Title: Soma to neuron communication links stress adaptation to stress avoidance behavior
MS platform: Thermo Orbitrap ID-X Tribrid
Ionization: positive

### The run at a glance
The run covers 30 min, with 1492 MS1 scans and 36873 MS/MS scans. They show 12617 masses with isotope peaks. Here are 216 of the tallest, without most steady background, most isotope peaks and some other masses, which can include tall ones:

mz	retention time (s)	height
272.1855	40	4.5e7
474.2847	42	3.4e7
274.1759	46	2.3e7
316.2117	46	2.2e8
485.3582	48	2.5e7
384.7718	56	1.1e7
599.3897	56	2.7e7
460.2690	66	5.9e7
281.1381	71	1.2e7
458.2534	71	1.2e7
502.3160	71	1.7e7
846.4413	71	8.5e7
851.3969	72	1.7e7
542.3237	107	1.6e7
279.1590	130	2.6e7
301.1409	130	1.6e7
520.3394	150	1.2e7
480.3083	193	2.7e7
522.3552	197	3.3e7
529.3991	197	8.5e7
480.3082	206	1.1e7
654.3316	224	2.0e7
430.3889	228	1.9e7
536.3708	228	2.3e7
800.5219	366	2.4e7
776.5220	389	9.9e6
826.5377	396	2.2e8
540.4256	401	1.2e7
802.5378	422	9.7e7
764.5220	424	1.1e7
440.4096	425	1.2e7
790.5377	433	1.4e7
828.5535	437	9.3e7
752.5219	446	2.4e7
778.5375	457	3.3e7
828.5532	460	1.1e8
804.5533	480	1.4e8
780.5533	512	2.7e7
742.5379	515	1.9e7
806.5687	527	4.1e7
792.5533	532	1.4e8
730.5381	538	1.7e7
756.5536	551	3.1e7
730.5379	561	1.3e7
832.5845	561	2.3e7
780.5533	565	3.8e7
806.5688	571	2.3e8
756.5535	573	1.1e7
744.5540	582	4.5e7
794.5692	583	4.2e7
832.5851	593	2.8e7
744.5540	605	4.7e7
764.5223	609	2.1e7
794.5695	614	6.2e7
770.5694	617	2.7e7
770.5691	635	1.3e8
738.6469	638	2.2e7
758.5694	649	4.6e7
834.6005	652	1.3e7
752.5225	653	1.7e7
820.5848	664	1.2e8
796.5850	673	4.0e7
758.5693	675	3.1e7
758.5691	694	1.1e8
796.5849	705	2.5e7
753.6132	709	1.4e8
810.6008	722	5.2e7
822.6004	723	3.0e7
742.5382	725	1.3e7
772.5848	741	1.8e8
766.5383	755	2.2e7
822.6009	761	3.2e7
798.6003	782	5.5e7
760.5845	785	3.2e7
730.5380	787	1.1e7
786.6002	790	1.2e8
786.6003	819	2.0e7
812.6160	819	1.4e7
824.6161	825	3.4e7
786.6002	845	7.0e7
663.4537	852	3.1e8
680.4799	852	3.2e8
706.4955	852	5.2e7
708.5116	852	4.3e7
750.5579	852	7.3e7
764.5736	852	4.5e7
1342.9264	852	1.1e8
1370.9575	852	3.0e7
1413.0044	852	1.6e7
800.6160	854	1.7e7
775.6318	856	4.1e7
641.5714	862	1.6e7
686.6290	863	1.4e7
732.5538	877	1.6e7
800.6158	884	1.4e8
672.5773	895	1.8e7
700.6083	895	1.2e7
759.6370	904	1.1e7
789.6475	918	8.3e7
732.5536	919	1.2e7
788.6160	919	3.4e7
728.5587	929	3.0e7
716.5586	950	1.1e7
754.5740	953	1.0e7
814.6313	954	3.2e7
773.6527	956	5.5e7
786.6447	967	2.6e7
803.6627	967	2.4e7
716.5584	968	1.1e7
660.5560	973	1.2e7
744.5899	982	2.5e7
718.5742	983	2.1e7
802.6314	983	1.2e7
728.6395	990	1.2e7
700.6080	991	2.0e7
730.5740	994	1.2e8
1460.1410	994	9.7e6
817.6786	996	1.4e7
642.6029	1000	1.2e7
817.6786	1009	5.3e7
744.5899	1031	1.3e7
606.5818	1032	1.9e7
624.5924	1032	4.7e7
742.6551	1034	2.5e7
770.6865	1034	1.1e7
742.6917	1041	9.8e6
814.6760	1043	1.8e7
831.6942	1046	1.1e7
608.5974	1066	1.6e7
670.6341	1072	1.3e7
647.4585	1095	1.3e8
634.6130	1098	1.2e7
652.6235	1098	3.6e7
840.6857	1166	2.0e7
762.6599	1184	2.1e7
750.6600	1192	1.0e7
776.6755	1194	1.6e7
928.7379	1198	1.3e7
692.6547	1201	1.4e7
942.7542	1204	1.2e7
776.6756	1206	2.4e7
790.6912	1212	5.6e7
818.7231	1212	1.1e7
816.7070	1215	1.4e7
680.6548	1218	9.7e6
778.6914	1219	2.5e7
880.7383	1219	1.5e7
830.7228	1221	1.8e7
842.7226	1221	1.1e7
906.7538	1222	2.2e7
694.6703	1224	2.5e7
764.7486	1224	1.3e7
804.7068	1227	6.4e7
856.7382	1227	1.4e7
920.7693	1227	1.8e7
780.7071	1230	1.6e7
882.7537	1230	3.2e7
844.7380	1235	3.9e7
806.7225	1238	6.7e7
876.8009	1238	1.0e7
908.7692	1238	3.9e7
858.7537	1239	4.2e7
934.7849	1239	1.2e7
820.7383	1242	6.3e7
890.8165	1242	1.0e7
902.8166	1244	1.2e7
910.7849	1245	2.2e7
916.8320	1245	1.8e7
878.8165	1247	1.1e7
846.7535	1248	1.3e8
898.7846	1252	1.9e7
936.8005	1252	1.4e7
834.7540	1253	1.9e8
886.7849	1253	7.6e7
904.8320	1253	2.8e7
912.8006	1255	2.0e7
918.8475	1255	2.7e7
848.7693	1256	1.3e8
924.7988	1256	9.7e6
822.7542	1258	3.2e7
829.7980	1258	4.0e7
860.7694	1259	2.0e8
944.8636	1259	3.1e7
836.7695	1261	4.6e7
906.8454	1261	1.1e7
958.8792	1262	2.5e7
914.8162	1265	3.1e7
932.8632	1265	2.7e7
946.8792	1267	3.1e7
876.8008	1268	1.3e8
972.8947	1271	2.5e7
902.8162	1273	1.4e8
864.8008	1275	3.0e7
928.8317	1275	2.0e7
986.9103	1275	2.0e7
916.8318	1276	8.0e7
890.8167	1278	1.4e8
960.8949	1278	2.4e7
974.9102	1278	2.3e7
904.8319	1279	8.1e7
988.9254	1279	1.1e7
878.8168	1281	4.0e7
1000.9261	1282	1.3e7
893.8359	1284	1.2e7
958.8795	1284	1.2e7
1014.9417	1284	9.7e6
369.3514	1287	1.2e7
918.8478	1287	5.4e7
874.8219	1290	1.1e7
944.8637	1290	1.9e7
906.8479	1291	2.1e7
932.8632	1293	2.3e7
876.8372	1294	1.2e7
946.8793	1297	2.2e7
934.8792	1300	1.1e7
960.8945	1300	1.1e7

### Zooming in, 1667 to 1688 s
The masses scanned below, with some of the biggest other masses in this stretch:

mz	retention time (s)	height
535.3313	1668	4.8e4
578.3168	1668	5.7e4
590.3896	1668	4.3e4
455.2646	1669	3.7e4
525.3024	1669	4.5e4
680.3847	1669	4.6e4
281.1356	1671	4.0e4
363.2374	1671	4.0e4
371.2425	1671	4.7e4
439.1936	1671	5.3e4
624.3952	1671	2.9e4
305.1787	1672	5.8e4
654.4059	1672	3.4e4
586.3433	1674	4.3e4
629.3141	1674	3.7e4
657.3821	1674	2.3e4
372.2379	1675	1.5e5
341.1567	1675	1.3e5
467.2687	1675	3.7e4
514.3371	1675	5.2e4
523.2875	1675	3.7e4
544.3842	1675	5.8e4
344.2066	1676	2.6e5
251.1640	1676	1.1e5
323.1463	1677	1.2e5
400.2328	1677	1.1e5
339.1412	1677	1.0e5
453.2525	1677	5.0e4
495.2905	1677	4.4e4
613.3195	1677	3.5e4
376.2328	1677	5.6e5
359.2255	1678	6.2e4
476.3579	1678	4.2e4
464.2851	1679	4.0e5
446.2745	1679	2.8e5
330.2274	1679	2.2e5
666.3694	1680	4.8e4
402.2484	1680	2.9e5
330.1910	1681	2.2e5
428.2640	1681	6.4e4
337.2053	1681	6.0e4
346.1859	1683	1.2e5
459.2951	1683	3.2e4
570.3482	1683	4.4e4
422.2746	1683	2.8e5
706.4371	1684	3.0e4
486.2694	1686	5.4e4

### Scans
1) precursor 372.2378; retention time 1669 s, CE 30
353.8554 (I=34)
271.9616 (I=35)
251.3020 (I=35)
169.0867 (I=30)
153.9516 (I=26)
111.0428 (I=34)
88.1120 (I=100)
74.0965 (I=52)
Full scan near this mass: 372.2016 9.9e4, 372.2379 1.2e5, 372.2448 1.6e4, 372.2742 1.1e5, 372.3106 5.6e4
Ion formula probably C19H34NO6+. Another ion of the same compound would help confirm this. The spectrum may be mixed.

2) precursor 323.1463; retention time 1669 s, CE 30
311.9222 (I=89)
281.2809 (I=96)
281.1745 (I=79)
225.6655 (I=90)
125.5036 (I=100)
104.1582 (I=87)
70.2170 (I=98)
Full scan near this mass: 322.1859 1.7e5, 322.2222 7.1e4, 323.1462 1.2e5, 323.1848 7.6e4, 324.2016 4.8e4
Ion formula probably C15H24NaO6+. A better scan would help confirm this. Some main peaks are unassigned, so the spectrum may be mixed. The spectrum may be mixed.

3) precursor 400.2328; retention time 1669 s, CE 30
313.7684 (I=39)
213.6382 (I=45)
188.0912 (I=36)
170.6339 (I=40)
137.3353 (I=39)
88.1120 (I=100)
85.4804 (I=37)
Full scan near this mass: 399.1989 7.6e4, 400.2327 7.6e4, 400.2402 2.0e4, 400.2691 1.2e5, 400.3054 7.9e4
Ion formula probably C20H34NO7+. Some main peaks are unassigned, so the spectrum may be mixed. The spectrum may be mixed.

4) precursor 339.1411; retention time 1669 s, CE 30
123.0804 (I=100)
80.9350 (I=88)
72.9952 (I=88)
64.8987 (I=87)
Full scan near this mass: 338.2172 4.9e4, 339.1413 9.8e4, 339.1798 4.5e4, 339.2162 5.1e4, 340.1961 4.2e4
The ion is C15H24NaO7+. Another ion of the same compound would help confirm this. Some main peaks are unassigned, so the spectrum may be mixed. The spectrum may be mixed.

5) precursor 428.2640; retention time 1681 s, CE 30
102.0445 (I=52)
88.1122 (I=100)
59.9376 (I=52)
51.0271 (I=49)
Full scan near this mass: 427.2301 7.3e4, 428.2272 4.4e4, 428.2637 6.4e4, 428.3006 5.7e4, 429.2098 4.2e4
Ion formula probably C22H38NO7+. Some main peaks are unassigned, so the spectrum may be mixed. The spectrum may be mixed.

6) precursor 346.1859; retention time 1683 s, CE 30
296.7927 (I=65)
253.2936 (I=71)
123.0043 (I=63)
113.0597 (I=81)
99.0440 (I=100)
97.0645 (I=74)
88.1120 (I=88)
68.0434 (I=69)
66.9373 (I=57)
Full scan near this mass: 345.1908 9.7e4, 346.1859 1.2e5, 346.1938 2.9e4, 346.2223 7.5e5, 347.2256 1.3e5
Ion formula probably C16H28NO7+. The spectrum may be mixed.
Peak assignments: 88.1120: C5H14N+; 97.0645: C6H9O+; 99.0440: C5H7O2+; 113.0597: C6H9O2+

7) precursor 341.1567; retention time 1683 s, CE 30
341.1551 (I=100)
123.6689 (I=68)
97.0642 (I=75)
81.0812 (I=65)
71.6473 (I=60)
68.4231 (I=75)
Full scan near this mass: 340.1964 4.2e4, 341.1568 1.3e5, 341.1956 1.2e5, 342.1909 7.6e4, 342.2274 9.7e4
The ion is C15H26NaO7+. Another ion of the same compound would help confirm this. Some main peaks are unassigned, so the spectrum may be mixed. The spectrum may be mixed.

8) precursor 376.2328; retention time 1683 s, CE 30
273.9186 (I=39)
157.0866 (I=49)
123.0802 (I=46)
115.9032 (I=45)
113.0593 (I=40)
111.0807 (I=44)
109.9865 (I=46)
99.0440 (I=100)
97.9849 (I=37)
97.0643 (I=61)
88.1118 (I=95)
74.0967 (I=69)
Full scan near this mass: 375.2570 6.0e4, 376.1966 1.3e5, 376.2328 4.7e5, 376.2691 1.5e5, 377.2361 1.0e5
Ion formula probably C18H34NO7+. A better scan would help confirm this.
Peak assignments: 74.0967: C4H12N+; 88.1118: C5H14N+; 97.0643: C6H9O+; 99.0440: C5H7O2+; 109.9865: C4NO3+; 111.0807: C7H11O+; 113.0593: C6H9O2+; 123.0802: C8H11O+; 157.0866: C8H13O3+

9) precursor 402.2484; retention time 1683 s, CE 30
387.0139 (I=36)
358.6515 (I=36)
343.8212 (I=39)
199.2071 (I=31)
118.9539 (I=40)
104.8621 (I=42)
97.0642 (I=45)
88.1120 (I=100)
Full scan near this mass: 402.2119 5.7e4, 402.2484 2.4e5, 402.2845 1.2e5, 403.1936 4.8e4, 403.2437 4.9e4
Ion formula probably C20H36NO7+. A better scan would help confirm this. Some main peaks are unassigned, so the spectrum may be mixed.

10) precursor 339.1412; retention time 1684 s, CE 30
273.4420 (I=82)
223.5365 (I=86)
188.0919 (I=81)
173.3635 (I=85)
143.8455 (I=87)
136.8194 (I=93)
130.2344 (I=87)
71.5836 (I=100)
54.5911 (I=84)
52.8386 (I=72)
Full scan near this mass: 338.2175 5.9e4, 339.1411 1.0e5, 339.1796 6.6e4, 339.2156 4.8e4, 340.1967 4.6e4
The ion is C15H24NaO7+. Another ion of the same compound would help confirm this. Some main peaks are unassigned, so the spectrum may be mixed. The spectrum may be mixed.

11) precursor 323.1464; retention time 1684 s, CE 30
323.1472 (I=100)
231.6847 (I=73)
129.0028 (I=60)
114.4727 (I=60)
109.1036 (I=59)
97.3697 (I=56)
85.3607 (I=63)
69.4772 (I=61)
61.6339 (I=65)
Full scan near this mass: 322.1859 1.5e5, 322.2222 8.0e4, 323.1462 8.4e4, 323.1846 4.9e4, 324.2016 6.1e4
Ion formula probably C15H24NaO6+. Another ion of the same compound would help confirm this. Some main peaks are unassigned, so the spectrum may be mixed. The spectrum may be mixed.

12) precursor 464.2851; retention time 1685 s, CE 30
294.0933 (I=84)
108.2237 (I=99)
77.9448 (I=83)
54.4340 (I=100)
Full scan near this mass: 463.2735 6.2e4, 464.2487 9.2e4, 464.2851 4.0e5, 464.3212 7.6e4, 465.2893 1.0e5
Ion formula probably C22H42NO9+. A better scan would help confirm this. Some main peaks are unassigned, so the spectrum may be mixed.

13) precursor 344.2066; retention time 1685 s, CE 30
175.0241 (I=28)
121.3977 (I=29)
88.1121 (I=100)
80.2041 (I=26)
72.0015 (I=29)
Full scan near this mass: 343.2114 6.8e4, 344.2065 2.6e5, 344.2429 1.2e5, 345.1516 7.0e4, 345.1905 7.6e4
Ion formula probably C17H30NO6+. The spectrum may be mixed.
Peak assignments: 88.1121: C5H14N+; 175.0241: C6H7O6+

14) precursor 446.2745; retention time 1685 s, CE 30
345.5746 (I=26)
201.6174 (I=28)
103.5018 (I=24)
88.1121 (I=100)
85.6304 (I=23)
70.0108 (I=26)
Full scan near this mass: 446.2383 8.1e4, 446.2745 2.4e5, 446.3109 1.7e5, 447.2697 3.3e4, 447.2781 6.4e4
Ion formula probably C22H40NO8+. Another ion of the same compound would help confirm this. Some main peaks are unassigned, so the spectrum may be mixed. The spectrum may be mixed.

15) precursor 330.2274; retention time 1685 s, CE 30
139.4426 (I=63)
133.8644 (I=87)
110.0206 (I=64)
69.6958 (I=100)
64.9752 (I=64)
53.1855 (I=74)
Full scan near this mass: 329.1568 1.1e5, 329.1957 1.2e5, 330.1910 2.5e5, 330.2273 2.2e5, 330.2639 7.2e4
Ion formula probably C17H32NO5+. Some main peaks are unassigned, so the spectrum may be mixed. The spectrum may be mixed.

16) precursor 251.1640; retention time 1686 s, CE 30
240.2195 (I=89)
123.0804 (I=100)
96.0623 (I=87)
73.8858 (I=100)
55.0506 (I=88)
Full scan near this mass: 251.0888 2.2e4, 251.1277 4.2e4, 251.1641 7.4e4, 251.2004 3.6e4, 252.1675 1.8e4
Ion formula probably C15H23O3+. Some main peaks are unassigned, so the spectrum may be mixed. The spectrum may be mixed.

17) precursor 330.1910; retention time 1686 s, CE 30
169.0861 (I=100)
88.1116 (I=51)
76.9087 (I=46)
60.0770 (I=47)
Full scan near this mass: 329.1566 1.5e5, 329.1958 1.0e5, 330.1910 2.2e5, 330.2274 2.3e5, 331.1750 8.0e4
The ion is C16H28NO6+.
Peak assignments: 88.1116: C5H14N+; 169.0861: C9H13O3+

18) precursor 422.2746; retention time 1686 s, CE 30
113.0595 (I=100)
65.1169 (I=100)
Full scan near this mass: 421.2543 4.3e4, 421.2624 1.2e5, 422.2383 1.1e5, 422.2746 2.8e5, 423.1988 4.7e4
Ion formula probably C20H40NO8+. Another ion of the same compound would help confirm this. Some main peaks are unassigned, so the spectrum may be mixed.

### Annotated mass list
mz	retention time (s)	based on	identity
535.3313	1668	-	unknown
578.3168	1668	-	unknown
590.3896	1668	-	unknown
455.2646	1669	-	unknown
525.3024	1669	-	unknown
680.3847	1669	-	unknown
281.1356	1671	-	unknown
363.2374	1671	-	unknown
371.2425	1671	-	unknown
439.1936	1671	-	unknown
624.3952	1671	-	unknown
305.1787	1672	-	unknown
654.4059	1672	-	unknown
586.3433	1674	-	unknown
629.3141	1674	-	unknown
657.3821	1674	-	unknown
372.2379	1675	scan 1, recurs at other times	tentatively C19H34NO6+ (the spectrum may be mixed) (perhaps background, or a peak's tail)
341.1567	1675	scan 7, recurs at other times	probably C15H26NaO7+ (the spectrum may be mixed) (perhaps background, or a peak's tail)
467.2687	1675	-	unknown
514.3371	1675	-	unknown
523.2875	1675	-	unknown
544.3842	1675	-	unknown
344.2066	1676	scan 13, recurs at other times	tentatively C17H30NO6+ (the spectrum may be mixed) (perhaps background, or a peak's tail)
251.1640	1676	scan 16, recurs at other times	tentatively C15H23O3+ (the spectrum may be mixed) (perhaps background, or a peak's tail)
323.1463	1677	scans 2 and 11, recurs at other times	tentatively C15H24NaO6+ (the spectrum may be mixed) (perhaps background, or a peak's tail)
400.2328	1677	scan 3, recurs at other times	tentatively C20H34NO7+ (the spectrum may be mixed) (perhaps background, or a peak's tail)
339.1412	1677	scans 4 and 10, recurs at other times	probably C15H24NaO7+ (the spectrum may be mixed) (perhaps background, or a peak's tail)
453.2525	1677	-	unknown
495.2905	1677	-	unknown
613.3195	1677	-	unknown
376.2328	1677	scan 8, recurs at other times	tentatively C18H34NO7+ (perhaps background, or a peak's tail)
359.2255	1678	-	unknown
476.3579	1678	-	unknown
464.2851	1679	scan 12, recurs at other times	tentatively C22H42NO9+ (the spectrum may be mixed) (perhaps background, or a peak's tail)
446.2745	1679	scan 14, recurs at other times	tentatively C22H40NO8+ (the spectrum may be mixed) (perhaps background, or a peak's tail)
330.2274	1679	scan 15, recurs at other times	tentatively C17H32NO5+ (the spectrum may be mixed) (perhaps background, or a peak's tail)
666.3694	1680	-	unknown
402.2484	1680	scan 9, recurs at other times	tentatively C20H36NO7+ (the spectrum may be mixed) (perhaps background, or a peak's tail)
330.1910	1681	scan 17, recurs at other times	C16H28NO6+ (perhaps background, or a peak's tail)
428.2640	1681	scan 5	tentatively C22H38NO7+ (the spectrum may be mixed)
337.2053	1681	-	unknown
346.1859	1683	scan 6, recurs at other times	tentatively C16H28NO7+ (the spectrum may be mixed) (perhaps background, or a peak's tail)
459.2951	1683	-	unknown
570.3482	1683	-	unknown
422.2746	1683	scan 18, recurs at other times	tentatively C20H40NO8+ (the spectrum may be mixed) (perhaps background, or a peak's tail)
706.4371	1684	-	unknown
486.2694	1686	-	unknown